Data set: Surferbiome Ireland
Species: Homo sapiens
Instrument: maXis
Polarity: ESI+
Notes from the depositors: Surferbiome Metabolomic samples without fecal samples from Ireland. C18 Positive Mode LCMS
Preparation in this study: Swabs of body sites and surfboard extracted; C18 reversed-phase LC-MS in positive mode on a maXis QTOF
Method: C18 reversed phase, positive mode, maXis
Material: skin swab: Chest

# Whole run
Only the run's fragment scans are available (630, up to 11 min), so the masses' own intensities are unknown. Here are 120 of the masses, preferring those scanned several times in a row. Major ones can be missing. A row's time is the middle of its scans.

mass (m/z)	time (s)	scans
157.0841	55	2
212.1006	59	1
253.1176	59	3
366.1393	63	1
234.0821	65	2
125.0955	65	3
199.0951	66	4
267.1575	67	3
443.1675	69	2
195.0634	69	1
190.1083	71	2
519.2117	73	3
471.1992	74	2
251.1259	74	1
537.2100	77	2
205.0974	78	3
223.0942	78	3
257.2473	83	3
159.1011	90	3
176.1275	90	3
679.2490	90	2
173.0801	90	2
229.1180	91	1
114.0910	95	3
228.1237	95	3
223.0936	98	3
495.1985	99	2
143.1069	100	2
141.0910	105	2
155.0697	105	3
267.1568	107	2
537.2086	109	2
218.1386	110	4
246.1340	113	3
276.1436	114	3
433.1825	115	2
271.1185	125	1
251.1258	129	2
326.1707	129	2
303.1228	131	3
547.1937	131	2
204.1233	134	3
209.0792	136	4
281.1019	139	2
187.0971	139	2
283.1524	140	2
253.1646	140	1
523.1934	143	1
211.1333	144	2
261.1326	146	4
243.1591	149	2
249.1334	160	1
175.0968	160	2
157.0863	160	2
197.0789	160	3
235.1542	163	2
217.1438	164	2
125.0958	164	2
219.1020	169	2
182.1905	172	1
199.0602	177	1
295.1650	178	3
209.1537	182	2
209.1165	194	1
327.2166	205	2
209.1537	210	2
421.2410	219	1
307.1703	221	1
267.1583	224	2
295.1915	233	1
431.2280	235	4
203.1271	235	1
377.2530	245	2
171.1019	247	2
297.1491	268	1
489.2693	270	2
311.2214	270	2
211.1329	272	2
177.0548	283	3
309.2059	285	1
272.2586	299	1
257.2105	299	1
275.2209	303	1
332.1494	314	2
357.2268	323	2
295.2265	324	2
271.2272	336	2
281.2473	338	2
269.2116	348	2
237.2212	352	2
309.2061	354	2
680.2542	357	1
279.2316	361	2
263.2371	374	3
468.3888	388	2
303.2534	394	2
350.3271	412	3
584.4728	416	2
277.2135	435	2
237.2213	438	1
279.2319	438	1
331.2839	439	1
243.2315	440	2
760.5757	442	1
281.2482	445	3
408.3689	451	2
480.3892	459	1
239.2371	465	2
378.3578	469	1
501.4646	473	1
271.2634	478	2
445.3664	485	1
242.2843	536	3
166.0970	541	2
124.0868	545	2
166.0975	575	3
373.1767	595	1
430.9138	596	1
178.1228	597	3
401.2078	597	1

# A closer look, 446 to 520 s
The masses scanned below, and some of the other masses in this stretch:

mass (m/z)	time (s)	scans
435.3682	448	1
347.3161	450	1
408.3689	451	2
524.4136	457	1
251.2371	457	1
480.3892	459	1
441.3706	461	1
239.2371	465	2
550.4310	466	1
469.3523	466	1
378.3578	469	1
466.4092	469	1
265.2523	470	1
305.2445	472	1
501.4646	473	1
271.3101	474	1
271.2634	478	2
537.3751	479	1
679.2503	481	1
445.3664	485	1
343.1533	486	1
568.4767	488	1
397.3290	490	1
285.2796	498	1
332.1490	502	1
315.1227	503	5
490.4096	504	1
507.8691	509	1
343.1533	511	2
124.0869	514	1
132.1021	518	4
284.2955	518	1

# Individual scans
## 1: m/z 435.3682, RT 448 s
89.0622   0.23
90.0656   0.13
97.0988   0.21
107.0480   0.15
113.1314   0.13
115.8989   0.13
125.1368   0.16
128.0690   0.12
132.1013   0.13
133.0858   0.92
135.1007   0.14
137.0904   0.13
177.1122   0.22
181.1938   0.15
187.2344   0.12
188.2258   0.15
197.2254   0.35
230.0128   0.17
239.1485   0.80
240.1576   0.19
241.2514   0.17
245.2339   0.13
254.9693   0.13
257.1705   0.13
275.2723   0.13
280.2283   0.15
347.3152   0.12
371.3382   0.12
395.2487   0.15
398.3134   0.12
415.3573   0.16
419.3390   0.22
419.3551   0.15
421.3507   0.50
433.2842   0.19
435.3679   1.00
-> Likely formula C24H50O6 ([M+H]+, ion C24H51O6+).

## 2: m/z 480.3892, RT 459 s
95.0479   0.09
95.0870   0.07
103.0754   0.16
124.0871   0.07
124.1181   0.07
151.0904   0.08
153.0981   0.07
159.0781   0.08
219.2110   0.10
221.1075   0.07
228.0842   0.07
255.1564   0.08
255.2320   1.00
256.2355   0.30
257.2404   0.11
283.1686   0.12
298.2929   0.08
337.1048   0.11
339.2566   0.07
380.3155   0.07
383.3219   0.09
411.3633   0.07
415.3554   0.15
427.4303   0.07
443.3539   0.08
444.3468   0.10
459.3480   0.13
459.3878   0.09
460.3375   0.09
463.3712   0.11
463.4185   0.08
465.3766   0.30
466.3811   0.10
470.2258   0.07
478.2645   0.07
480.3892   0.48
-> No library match. No confident formula.

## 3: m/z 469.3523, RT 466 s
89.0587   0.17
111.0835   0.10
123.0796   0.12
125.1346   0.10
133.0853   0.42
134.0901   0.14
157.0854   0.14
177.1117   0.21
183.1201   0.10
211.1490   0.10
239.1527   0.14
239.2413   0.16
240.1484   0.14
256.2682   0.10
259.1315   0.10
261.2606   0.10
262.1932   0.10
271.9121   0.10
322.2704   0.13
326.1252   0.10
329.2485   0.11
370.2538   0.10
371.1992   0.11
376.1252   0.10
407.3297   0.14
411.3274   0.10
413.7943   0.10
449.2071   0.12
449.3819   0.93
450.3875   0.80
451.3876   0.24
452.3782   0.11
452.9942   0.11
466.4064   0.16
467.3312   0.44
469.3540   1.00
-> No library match. No confident formula. By mass alone: 89.0587 C4H9O2+. Often a marker: 89.0587 (polyethylene glycol unit); isomers are possible.

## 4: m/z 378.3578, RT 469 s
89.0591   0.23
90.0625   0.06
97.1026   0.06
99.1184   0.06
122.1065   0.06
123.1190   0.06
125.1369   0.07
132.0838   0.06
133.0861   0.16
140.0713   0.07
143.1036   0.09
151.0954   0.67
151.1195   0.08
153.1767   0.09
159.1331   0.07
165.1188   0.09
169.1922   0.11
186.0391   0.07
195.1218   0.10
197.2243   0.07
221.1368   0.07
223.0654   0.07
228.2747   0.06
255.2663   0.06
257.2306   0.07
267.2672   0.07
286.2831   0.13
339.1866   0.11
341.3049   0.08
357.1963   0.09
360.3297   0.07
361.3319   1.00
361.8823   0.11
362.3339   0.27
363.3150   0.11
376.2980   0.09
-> Tentative composition C21H48NO4+.

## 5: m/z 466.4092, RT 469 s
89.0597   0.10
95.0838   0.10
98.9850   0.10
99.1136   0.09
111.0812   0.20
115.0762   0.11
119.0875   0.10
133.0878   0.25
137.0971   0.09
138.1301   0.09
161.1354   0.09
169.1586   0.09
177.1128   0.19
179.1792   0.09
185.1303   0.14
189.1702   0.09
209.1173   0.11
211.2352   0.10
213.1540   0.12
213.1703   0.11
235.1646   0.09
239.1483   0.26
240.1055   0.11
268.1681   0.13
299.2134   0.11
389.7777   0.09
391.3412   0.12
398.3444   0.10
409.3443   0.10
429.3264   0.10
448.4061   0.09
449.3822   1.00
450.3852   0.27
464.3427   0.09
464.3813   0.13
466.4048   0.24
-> Tentative composition C25H56NO6+. This scan alone may not settle the call. Confidence 0.85.
Peak assignments: m/z 466.4048 C25H56NO6+ precursor | m/z 449.3822 C25H53O6+ | m/z 391.3412 C22H47O5+ | m/z 239.1483 C10H23O6+ | m/z 179.1792 C13H23+ | m/z 169.1586 C11H21O+ | m/z 137.0971 C9H13O+ | m/z 115.0762 C6H11O2+ | m/z 111.0812 C7H11O+

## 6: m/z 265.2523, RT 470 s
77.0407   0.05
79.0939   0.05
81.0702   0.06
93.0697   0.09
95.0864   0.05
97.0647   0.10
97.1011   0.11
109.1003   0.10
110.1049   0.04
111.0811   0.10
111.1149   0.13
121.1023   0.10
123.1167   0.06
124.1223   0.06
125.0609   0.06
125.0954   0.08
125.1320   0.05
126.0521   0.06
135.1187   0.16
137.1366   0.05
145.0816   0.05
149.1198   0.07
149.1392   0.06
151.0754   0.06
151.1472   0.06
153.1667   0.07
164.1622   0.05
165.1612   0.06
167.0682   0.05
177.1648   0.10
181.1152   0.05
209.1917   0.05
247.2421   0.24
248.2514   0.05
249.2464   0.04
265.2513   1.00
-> Composition C18H33O+; not identified further.

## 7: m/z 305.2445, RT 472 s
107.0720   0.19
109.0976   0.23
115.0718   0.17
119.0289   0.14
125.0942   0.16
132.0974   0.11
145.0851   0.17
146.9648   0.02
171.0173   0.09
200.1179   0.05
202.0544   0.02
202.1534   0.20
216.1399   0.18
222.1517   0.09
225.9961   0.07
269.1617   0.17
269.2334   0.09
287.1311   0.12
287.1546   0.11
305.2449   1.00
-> Composition C18H34NaO2+; not identified further. This ion alone may not settle the call.

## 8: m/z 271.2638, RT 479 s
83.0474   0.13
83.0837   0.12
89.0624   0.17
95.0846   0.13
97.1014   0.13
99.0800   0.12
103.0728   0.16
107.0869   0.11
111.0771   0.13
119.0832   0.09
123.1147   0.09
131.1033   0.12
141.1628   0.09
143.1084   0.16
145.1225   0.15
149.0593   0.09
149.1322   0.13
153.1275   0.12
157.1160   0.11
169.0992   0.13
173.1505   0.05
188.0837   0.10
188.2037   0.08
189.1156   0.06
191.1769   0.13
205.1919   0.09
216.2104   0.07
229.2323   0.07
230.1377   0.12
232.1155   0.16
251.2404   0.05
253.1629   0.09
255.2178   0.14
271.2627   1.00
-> Tentative composition C17H35O2+.

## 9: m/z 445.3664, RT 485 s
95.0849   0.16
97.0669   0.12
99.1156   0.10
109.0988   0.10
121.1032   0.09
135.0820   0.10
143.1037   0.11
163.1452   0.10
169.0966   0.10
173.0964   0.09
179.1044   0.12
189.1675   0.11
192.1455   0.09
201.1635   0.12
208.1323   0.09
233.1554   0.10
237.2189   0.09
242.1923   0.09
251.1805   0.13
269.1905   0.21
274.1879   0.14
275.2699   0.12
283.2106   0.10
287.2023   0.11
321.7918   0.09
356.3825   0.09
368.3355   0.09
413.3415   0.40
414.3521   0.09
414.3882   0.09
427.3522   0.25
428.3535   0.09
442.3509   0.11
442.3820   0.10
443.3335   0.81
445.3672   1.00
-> Tentative composition C29H49O3+. This scan alone may not settle the call.

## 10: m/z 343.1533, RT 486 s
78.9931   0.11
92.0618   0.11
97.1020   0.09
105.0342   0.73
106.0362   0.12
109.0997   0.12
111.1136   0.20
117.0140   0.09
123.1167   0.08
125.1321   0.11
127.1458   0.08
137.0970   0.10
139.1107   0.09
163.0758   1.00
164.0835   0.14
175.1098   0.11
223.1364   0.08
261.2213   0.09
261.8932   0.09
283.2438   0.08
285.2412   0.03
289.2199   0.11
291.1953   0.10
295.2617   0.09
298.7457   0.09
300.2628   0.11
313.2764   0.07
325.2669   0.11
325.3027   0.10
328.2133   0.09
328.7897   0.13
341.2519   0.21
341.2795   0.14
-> Likely Di(propylene glycol) dibenzoate, CC(COCC(C)OC(=O)c1ccccc1)OC(=O)c1ccccc1 or a close isomer (C20H22O5, [M+H]+). Confidence 0.74.
Peak assignments: m/z 164.0835 C10H12O2+• | m/z 163.0758 C10H11O2+ | m/z 137.0970 C9H13O+ | m/z 125.1321 C9H17+ | m/z 123.1167 C9H15+ | m/z 105.0342 C7H5O+ | m/z 97.1020 C7H13+ | m/z 92.0618 C7H8+•
Chance of each structure for C20H22O5 [M+H]+: 0.42 Di(propylene glycol) dibenzoate, CC(COCC(C)OC(=O)c1ccccc1)OC(=O)c1ccccc1 | 0.18 2-(2-benzoyloxypropoxy)propyl benzoate, CC(COC(=O)c1ccccc1)OCC(C)OC(=O)c1ccccc1 | 0.08 3-(3-benzoyloxypropoxy)propyl benzoate, O=C(OCCCOCCCOC(=O)c1ccccc1)c1ccccc1 | 0.32 other

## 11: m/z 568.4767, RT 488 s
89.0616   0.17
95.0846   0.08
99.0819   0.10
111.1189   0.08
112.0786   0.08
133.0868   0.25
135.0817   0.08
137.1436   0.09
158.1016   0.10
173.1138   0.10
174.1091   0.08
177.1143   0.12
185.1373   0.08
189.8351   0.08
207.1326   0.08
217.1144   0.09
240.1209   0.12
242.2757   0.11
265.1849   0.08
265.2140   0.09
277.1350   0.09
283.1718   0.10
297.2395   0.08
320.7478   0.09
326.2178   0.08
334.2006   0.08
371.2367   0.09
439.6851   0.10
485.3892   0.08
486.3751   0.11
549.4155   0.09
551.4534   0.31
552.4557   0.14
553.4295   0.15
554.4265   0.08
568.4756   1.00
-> Tentative composition C30H66NO8+. This scan alone may not settle the call.

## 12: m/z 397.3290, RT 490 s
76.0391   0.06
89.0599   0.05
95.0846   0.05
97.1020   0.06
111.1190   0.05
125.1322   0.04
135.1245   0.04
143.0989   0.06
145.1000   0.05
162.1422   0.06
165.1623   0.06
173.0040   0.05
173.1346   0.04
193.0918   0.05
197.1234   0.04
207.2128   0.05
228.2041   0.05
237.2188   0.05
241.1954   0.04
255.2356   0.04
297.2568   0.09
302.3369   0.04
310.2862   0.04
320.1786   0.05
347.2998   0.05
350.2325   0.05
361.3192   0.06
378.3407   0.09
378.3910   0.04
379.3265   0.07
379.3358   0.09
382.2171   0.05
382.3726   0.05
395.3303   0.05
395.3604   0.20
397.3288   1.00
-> Tentative composition C22H46NaO4+. This ion alone may not settle the call.

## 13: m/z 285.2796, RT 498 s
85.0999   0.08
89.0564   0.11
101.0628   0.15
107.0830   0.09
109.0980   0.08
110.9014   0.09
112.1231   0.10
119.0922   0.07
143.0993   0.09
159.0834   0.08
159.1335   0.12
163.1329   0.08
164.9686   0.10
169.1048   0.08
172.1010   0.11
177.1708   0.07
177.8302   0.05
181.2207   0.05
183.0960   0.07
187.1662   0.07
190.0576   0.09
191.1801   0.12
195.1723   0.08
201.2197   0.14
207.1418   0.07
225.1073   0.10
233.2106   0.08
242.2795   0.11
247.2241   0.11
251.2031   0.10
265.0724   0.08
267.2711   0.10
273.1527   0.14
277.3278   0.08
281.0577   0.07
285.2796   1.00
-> Tentative composition C18H37O2+.

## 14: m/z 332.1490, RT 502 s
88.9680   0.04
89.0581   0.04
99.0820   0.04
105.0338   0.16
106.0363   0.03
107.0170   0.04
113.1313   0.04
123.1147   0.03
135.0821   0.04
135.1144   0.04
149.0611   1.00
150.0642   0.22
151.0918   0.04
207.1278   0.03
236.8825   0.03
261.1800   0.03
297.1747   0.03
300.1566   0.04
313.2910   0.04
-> Tentative composition C18H22NO5+. This scan alone may not settle the call.

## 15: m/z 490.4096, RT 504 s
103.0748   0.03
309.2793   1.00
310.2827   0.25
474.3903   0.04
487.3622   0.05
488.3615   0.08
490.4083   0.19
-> Tentative composition C27H56NO6+. Some main peaks are unassigned, so the spectrum may be mixed.

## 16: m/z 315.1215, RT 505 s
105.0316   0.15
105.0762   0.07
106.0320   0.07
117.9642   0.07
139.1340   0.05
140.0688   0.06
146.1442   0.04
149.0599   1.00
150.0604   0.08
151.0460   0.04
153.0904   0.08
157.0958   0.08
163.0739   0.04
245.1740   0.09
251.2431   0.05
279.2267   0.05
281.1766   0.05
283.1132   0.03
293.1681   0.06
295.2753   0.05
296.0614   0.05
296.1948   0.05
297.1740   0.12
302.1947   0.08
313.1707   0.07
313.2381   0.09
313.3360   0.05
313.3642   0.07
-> Tentatively Diethylene glycol dibenzoate, O=C(OCCOCCOC(=O)c1ccccc1)c1ccccc1 (C18H18O5, [M+H]+). This scan alone may not settle the call. Confidence 0.50.
Peak assignments: m/z 153.0904 C9H13O2+ | m/z 149.0599 C9H9O2+
Chance of each structure for C18H18O5 [M+H]+: 0.50 Diethylene glycol dibenzoate, O=C(OCCOCCOC(=O)c1ccccc1)c1ccccc1 | 0.50 other

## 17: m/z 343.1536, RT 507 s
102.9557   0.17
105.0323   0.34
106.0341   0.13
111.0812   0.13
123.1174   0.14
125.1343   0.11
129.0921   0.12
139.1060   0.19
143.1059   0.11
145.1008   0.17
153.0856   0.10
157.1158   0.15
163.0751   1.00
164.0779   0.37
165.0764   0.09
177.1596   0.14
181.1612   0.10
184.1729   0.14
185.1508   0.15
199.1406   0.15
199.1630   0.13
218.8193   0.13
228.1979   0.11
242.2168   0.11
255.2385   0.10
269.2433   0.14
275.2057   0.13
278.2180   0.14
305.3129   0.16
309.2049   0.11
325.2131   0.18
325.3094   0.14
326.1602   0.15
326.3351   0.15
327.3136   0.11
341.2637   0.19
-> Tentative composition C20H23O5+. Some main peaks are unassigned, so the spectrum may be mixed.

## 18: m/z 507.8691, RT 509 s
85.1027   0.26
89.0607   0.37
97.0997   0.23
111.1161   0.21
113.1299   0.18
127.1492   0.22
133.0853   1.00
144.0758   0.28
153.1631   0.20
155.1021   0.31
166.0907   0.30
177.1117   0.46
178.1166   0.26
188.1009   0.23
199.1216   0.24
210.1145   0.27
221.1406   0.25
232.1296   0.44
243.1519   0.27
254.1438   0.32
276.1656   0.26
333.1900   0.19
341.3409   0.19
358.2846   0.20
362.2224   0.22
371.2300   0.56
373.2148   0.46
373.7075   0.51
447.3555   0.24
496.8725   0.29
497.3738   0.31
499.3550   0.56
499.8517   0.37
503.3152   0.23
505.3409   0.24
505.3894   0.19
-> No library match. No confident formula. By mass alone: 153.1631 C11H21+, 144.0758 C5H10N3O2+, 111.1161 C8H15+, 89.0607 C4H9O2+. Often a marker: 89.0607 (polyethylene glycol unit); isomers are possible.

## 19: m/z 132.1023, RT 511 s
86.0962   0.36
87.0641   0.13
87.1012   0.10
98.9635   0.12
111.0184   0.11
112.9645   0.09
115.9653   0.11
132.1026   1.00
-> Likely formula C6H13NO2 ([M+H]+, ion C6H14NO2+).

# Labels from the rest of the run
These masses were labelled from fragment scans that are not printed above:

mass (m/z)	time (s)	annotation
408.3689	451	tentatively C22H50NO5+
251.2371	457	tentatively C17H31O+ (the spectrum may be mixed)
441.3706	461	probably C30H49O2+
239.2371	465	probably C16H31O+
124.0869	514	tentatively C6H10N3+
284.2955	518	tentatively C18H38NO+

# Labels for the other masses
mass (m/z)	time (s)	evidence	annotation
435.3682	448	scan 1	probably C24H50O6 [M+H]+
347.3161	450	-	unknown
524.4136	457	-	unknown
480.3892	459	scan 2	unknown
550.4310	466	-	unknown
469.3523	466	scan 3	unknown
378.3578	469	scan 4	tentatively C21H48NO4+
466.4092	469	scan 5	tentatively C25H56NO6+
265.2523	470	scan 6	probably C18H33O+
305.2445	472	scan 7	probably C18H34NaO2+
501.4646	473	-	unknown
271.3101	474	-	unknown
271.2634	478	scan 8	tentatively C17H35O2+
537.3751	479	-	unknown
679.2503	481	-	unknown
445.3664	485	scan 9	tentatively C29H49O3+
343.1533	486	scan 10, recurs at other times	likely Di(propylene glycol) dibenzoate or an isomer, C20H22O5 [M+H]+, usually a lab contaminant (perhaps background, or a peak's tail)
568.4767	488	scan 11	tentatively C30H66NO8+
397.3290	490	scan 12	tentatively C22H46NaO4+
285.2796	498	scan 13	tentatively C18H37O2+
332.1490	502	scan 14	tentatively C18H22NO5+
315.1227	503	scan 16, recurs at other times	tentatively Diethylene glycol dibenzoate, C18H18O5 [M+H]+, usually a lab contaminant (perhaps background, or a peak's tail)
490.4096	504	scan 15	tentatively C27H56NO6+ (the spectrum may be mixed)
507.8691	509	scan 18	unknown
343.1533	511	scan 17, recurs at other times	tentatively C20H23O5+ (the spectrum may be mixed) (perhaps background, or a peak's tail)
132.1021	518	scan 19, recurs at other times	probably C6H13NO2 [M+H]+ (perhaps background, or a peak's tail)